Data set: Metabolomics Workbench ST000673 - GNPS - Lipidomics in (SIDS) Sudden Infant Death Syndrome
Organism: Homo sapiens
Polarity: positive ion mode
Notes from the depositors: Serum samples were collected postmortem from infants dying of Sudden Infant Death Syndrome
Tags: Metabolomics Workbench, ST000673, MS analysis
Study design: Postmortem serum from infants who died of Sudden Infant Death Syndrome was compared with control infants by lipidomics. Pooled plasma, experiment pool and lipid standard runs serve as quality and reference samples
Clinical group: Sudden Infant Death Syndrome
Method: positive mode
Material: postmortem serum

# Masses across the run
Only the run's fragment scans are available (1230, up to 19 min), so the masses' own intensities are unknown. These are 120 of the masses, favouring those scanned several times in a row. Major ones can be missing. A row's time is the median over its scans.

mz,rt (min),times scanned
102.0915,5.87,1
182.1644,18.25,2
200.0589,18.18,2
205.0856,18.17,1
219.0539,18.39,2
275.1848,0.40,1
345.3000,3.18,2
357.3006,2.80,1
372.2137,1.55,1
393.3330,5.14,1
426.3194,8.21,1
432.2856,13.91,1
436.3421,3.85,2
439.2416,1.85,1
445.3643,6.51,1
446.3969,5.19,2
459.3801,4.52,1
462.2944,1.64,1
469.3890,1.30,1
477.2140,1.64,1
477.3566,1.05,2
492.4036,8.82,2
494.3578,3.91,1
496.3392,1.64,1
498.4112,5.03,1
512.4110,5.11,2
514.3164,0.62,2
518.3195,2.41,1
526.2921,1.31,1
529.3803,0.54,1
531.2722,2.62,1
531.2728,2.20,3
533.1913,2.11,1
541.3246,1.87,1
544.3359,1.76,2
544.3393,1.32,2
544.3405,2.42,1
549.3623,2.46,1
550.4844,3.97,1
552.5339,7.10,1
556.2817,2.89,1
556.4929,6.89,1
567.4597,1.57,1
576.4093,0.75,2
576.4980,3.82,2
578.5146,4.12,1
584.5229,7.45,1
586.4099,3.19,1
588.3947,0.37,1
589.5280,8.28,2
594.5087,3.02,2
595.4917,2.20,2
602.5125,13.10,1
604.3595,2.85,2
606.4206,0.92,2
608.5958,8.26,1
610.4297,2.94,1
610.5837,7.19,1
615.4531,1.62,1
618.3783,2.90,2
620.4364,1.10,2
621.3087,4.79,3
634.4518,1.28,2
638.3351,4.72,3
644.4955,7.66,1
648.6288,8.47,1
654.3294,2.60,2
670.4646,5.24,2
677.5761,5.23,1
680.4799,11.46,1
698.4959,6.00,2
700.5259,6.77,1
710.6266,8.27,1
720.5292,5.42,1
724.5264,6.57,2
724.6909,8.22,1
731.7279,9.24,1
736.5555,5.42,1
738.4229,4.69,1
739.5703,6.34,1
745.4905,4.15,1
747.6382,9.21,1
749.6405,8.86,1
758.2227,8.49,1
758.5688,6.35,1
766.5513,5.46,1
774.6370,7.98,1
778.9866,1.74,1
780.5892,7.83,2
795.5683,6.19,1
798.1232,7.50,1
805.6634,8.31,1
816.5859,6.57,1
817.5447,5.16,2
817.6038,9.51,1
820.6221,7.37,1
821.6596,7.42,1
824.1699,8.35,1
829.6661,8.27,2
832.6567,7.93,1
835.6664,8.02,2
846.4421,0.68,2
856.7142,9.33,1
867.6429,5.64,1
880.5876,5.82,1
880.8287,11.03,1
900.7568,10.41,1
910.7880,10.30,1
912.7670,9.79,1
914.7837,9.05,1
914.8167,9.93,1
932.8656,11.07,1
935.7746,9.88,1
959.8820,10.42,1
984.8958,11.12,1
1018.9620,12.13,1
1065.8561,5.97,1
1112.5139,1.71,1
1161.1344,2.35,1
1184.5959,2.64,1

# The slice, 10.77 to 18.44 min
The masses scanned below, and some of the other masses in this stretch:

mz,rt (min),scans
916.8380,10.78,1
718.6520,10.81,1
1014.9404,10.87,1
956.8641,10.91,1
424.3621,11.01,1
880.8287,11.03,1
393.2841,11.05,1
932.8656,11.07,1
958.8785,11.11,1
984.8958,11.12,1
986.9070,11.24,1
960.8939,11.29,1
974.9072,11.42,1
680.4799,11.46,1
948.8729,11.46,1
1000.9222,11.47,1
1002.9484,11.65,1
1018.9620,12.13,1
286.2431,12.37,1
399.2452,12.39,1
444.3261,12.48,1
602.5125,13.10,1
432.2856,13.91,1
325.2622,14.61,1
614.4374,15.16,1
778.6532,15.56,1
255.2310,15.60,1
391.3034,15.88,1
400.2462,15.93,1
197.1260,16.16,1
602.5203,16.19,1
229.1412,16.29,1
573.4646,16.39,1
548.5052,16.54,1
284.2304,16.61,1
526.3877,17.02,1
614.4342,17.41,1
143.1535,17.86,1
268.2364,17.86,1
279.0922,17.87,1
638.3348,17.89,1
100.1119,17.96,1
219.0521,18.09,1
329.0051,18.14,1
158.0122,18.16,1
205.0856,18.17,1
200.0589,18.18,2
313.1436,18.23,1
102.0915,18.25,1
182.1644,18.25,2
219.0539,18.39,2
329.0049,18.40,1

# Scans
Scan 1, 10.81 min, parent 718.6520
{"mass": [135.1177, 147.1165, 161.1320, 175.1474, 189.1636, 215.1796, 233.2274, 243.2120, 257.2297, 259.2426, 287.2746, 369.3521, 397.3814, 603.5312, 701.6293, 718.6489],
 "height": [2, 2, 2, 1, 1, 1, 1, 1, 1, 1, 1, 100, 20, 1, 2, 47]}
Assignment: CE 22:4, C49H80O2, [M+NH4]+; cholesteryl ester by its class-specific fragments.
Annotated peaks: 718.6489: C49H84NO2+ precursor | 397.3814: C29H49+ | 369.3521: C27H45+

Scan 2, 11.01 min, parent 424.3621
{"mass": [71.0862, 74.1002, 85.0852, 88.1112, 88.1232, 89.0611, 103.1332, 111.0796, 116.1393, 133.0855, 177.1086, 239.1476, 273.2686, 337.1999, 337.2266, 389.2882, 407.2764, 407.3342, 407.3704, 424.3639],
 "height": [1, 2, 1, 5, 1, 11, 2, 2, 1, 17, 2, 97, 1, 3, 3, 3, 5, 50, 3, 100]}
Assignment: Tentatively Laureth-5, CCCCCCCCCCCCOCCOCCOCCOCCOCCO or a related isomer (C22H46O6, [M+NH4]+). The call may need more than this one scan.
Chance of each structure for C22H46O6 [M+NH4]+: 0.46 Laureth-5, CCCCCCCCCCCCOCCOCCOCCOCCOCCO | 0.54 none of these
Annotated peaks: 424.3639: C22H50NO6+ precursor | 239.1476: C10H23O6+ (loss of C12H27N)

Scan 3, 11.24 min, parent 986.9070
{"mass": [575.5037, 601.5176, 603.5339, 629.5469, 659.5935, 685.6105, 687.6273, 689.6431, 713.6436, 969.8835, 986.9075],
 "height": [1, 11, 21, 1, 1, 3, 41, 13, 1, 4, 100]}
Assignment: triacylglycerol; TG 60:3; C63H116O6; [M+NH4]+.
Annotated peaks: 986.9075: C63H120NO6+ precursor | 969.8835: C63H117O6+ (loss of NH3) | 689.6431: C45H85O4+ | 687.6273: C45H83O4+ | 685.6105: C45H81O4+ | 603.5339: C39H71O4+ | 601.5176: C39H69O4+

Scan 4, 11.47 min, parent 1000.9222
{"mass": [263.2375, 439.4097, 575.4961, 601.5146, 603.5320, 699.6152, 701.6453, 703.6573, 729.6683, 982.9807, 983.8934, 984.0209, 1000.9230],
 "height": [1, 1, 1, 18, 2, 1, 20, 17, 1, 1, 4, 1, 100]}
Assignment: Level 3: TG 61:3 | C64H118O6 | [M+NH4]+.
Annotated peaks: 1000.9230: C64H122NO6+ precursor | 703.6573: C46H87O4+ | 701.6453: C46H85O4+ | 603.5320: C39H71O4+

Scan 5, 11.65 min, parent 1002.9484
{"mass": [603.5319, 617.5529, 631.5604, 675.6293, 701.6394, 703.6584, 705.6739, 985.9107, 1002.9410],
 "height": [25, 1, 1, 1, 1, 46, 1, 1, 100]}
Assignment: Best ion formula, uncertain: C64H124NO6+.
Annotated peaks: 1002.9410: C64H124NO6+ precursor | 703.6584: C46H87O4+ | 603.5319: C39H71O4+

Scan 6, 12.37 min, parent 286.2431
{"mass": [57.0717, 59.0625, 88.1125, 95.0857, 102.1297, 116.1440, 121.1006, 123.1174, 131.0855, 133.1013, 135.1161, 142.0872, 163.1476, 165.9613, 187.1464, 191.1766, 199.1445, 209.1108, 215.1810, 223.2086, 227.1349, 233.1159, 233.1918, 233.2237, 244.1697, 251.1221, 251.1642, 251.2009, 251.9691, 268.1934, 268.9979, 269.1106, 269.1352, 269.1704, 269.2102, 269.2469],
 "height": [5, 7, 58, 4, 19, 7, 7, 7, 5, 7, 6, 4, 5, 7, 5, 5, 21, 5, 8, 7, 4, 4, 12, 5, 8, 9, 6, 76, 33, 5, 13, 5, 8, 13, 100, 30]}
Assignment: Unknown.

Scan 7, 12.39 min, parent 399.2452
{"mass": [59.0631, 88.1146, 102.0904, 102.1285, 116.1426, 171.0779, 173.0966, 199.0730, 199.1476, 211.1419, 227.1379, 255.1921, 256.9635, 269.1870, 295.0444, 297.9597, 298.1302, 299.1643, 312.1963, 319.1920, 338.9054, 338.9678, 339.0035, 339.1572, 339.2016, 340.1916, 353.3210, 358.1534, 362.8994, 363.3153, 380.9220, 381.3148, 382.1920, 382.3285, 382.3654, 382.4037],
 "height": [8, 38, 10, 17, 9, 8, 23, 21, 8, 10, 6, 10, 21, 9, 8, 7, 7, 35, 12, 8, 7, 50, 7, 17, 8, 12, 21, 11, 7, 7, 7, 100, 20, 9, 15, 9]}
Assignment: By mass alone: 116.1426 C7H18N+, 102.1285 C6H16N+.

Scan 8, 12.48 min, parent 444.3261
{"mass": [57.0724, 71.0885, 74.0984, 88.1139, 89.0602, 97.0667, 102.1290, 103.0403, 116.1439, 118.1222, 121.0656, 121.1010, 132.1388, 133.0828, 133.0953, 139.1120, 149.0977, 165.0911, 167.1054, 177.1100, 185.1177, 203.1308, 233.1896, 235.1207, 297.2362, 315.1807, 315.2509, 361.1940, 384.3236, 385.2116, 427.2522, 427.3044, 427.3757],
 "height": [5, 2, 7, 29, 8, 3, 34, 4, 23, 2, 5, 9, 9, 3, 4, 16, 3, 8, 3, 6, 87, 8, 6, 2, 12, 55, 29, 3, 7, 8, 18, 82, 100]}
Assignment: By mass alone: 132.1388 C7H18NO+, 121.1010 C9H13+, 121.0656 C8H9O+, 116.1439 C7H18N+, 89.0602 C4H9O2+.

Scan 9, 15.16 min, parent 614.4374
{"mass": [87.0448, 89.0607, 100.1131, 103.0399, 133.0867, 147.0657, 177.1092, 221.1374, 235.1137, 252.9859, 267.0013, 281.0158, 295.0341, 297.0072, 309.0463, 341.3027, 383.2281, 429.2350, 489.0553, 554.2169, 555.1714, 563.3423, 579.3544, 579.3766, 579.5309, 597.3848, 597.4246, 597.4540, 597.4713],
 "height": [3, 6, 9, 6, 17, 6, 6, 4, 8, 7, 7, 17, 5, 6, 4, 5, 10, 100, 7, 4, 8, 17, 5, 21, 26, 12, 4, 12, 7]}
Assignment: By mass alone: 133.0867 C6H13O3+, 103.0399 C4H7O3+, 100.1131 C6H14N+, 89.0607 C4H9O2+.

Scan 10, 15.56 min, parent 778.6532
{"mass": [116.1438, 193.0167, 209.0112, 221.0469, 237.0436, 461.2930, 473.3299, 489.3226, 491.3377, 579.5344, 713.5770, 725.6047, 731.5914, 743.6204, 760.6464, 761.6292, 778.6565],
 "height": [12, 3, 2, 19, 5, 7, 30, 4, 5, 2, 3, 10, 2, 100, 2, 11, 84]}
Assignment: Losses from the precursor: NH3 to 761.6292, H2O + NH3 to 743.6204. By mass alone: 116.1438 C7H18N+.

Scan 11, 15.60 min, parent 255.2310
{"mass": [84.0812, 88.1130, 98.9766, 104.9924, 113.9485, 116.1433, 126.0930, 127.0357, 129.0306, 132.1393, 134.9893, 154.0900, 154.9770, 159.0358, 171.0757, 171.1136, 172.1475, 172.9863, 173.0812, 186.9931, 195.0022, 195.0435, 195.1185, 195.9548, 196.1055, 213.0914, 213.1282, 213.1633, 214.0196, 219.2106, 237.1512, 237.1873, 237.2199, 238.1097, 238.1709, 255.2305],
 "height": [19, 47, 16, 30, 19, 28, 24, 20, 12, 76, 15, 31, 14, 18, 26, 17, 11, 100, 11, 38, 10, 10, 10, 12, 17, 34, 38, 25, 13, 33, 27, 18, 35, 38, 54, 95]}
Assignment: Losses from the precursor: H2O to 237.2199, 2 H2O to 219.2106.

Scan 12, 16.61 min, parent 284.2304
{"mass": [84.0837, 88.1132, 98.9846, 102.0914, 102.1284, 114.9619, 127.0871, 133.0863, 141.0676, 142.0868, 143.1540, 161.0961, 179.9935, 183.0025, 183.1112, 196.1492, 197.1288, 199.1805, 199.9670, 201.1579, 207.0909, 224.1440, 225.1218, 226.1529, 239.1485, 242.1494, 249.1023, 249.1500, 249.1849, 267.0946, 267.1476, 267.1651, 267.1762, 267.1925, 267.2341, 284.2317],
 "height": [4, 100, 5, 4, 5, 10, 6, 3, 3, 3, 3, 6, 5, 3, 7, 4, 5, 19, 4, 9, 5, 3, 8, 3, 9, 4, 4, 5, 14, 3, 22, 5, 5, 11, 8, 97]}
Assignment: By mass alone: 88.1132 C5H14N+.

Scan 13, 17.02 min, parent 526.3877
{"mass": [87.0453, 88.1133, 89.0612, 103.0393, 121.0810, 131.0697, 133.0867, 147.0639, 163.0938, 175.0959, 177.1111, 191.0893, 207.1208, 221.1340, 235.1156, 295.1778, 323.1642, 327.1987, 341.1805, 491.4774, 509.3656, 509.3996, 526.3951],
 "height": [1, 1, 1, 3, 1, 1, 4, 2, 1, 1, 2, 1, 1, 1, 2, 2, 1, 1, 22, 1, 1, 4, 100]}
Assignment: By mass alone: 133.0867 C6H13O3+, 103.0393 C4H7O3+.

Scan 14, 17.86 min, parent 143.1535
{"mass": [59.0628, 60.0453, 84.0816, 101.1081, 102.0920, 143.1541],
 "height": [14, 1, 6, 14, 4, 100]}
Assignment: Ion C8H19N2+, likely [M+H]+ of C8H18N2; structure open. Likely class: Organonitrogen compounds.
Chance of each structure for C8H18N2 [M+H]+: 0.06 N,N'-di(propan-2-yl)ethene-1,2-diamine, CC(C)NC=CNC(C)C | 0.06 N,N'-di(propan-2-yl)ethanimidamide, CC(=NC(C)C)NC(C)C | 0.88 none of these
Annotated peaks: 143.1541: C8H19N2+ precursor | 101.1081: C5H13N2+ (loss of C3H6) | 84.0816: C5H10N+ (loss of C3H9N)

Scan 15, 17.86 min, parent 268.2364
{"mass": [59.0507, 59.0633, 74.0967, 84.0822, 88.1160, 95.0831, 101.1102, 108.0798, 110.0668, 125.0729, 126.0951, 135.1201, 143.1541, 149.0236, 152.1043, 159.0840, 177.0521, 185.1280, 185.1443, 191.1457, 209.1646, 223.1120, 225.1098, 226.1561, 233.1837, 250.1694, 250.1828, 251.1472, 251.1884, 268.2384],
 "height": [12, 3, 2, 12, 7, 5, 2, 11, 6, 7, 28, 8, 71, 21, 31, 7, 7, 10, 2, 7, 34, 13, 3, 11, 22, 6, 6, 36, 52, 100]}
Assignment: Losses from the precursor: C3H9N to 209.1646. By mass alone: 143.1541 C8H19N2+.

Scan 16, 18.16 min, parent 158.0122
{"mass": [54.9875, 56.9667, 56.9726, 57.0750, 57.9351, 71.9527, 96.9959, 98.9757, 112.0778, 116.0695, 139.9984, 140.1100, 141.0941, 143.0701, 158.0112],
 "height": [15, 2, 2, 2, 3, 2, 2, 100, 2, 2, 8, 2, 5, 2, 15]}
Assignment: Reads as inorganic or metal-containing ion.

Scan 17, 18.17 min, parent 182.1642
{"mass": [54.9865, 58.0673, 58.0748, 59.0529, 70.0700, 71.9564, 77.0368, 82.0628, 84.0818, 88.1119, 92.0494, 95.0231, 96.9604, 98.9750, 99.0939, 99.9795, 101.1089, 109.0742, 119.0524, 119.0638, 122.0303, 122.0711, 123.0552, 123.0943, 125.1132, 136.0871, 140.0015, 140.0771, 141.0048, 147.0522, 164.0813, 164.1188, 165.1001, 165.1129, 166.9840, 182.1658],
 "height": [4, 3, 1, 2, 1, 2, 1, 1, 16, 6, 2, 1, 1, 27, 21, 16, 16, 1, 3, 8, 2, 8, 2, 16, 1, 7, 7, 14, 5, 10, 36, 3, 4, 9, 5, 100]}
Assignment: Best ion formula, uncertain: C10H20N3+. The call may need more than this one scan.

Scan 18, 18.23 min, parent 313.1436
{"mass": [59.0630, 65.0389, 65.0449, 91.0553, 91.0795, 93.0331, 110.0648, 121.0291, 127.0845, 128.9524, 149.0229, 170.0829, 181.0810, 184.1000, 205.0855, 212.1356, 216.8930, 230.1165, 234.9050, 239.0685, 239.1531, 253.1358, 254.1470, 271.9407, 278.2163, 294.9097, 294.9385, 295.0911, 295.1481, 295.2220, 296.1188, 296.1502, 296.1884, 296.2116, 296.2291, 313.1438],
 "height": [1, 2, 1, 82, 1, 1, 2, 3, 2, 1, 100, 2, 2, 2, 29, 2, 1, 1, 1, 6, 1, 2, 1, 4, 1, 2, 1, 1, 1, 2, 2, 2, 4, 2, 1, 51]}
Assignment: [M+H]+ of C19H20O4; probably Benzyl butyl phthalate, CCCCOC(=O)c1ccccc1C(=O)OCc1ccccc1 or a near isomer. Likely class: Benzene and substituted derivatives.
Chance of each structure for C19H20O4 [M+H]+: 0.44 Benzyl butyl phthalate, CCCCOC(=O)c1ccccc1C(=O)OCc1ccccc1 | 0.56 none of these
Annotated peaks: 313.1438: C19H21O4+ precursor | 205.0855: C12H13O3+ (loss of C7H8O) | 149.0229: C8H5O3+ (loss of C11H16O) | 91.0553: C7H7+

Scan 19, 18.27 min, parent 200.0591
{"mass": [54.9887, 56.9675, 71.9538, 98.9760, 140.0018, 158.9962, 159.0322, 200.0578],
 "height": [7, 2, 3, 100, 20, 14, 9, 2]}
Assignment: Likely calcium adduct ion: CaC7H14NO3+.

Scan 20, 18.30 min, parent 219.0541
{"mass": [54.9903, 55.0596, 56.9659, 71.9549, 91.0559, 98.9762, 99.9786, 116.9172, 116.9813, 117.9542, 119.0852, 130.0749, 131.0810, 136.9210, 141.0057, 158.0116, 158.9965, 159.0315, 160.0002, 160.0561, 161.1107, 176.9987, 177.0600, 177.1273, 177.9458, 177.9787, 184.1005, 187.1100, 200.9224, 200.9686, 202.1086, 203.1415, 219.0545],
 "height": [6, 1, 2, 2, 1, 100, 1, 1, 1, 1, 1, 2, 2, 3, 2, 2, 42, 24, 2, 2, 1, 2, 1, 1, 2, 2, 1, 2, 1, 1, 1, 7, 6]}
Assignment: Reads as metal adduct ion.

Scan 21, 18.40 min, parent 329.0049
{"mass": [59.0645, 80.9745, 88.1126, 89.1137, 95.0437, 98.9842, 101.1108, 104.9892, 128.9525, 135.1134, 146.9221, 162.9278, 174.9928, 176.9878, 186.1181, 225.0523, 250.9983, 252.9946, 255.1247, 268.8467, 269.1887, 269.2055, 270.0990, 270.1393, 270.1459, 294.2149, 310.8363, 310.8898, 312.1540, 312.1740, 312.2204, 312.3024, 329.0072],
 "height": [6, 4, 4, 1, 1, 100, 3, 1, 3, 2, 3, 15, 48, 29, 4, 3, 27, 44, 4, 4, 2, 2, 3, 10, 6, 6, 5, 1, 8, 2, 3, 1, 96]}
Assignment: Candidate ion formulas, none certain: C7H15KO10P+, score 0.09.

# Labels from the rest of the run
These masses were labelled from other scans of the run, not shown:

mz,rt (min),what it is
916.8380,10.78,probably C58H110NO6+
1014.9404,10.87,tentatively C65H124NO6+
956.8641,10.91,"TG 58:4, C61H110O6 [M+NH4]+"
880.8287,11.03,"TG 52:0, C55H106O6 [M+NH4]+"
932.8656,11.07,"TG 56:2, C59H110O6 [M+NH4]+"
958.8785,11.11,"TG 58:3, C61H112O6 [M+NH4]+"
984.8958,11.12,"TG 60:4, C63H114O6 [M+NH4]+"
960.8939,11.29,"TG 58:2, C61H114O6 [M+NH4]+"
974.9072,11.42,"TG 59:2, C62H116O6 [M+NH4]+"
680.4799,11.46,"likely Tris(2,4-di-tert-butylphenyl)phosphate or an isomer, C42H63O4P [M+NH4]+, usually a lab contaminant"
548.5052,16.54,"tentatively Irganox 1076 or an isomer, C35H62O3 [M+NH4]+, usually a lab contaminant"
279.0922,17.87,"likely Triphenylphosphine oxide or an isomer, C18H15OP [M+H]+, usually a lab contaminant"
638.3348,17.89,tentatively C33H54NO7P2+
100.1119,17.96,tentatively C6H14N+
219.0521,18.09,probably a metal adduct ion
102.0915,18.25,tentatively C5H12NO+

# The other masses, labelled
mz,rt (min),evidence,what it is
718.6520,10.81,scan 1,"CE 22:4, C49H80O2 [M+NH4]+"
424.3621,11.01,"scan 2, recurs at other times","tentatively Laureth-5 or an isomer, C22H46O6 [M+NH4]+, usually a lab contaminant (perhaps background, or a peak's tail)"
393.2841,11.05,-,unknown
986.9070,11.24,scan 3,"TG 60:3, C63H116O6 [M+NH4]+"
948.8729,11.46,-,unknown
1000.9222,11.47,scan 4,"TG 61:3, C64H118O6 [M+NH4]+"
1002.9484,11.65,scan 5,tentatively C64H124NO6+
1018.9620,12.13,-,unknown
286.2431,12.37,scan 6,unknown
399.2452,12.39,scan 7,unknown
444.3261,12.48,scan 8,unknown
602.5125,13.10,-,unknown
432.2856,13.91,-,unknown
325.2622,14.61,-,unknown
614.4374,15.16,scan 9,unknown
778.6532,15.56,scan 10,unknown
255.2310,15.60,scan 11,unknown
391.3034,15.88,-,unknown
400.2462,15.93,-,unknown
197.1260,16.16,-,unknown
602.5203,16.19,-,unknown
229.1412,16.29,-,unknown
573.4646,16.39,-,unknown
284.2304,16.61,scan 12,unknown
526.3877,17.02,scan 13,unknown
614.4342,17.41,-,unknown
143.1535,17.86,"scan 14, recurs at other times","probably C8H18N2 [M+H]+ (perhaps background, or a peak's tail)"
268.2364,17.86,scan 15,unknown
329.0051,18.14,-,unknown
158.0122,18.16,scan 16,probably an inorganic or metal-containing ion
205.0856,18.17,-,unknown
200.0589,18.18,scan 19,probably a calcium adduct ion
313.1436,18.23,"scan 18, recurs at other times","likely Benzyl butyl phthalate or an isomer, C19H20O4 [M+H]+, usually a lab contaminant (perhaps background, or a peak's tail)"
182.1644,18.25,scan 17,tentatively C10H20N3+
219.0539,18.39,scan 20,probably a metal adduct ion
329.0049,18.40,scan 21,unknown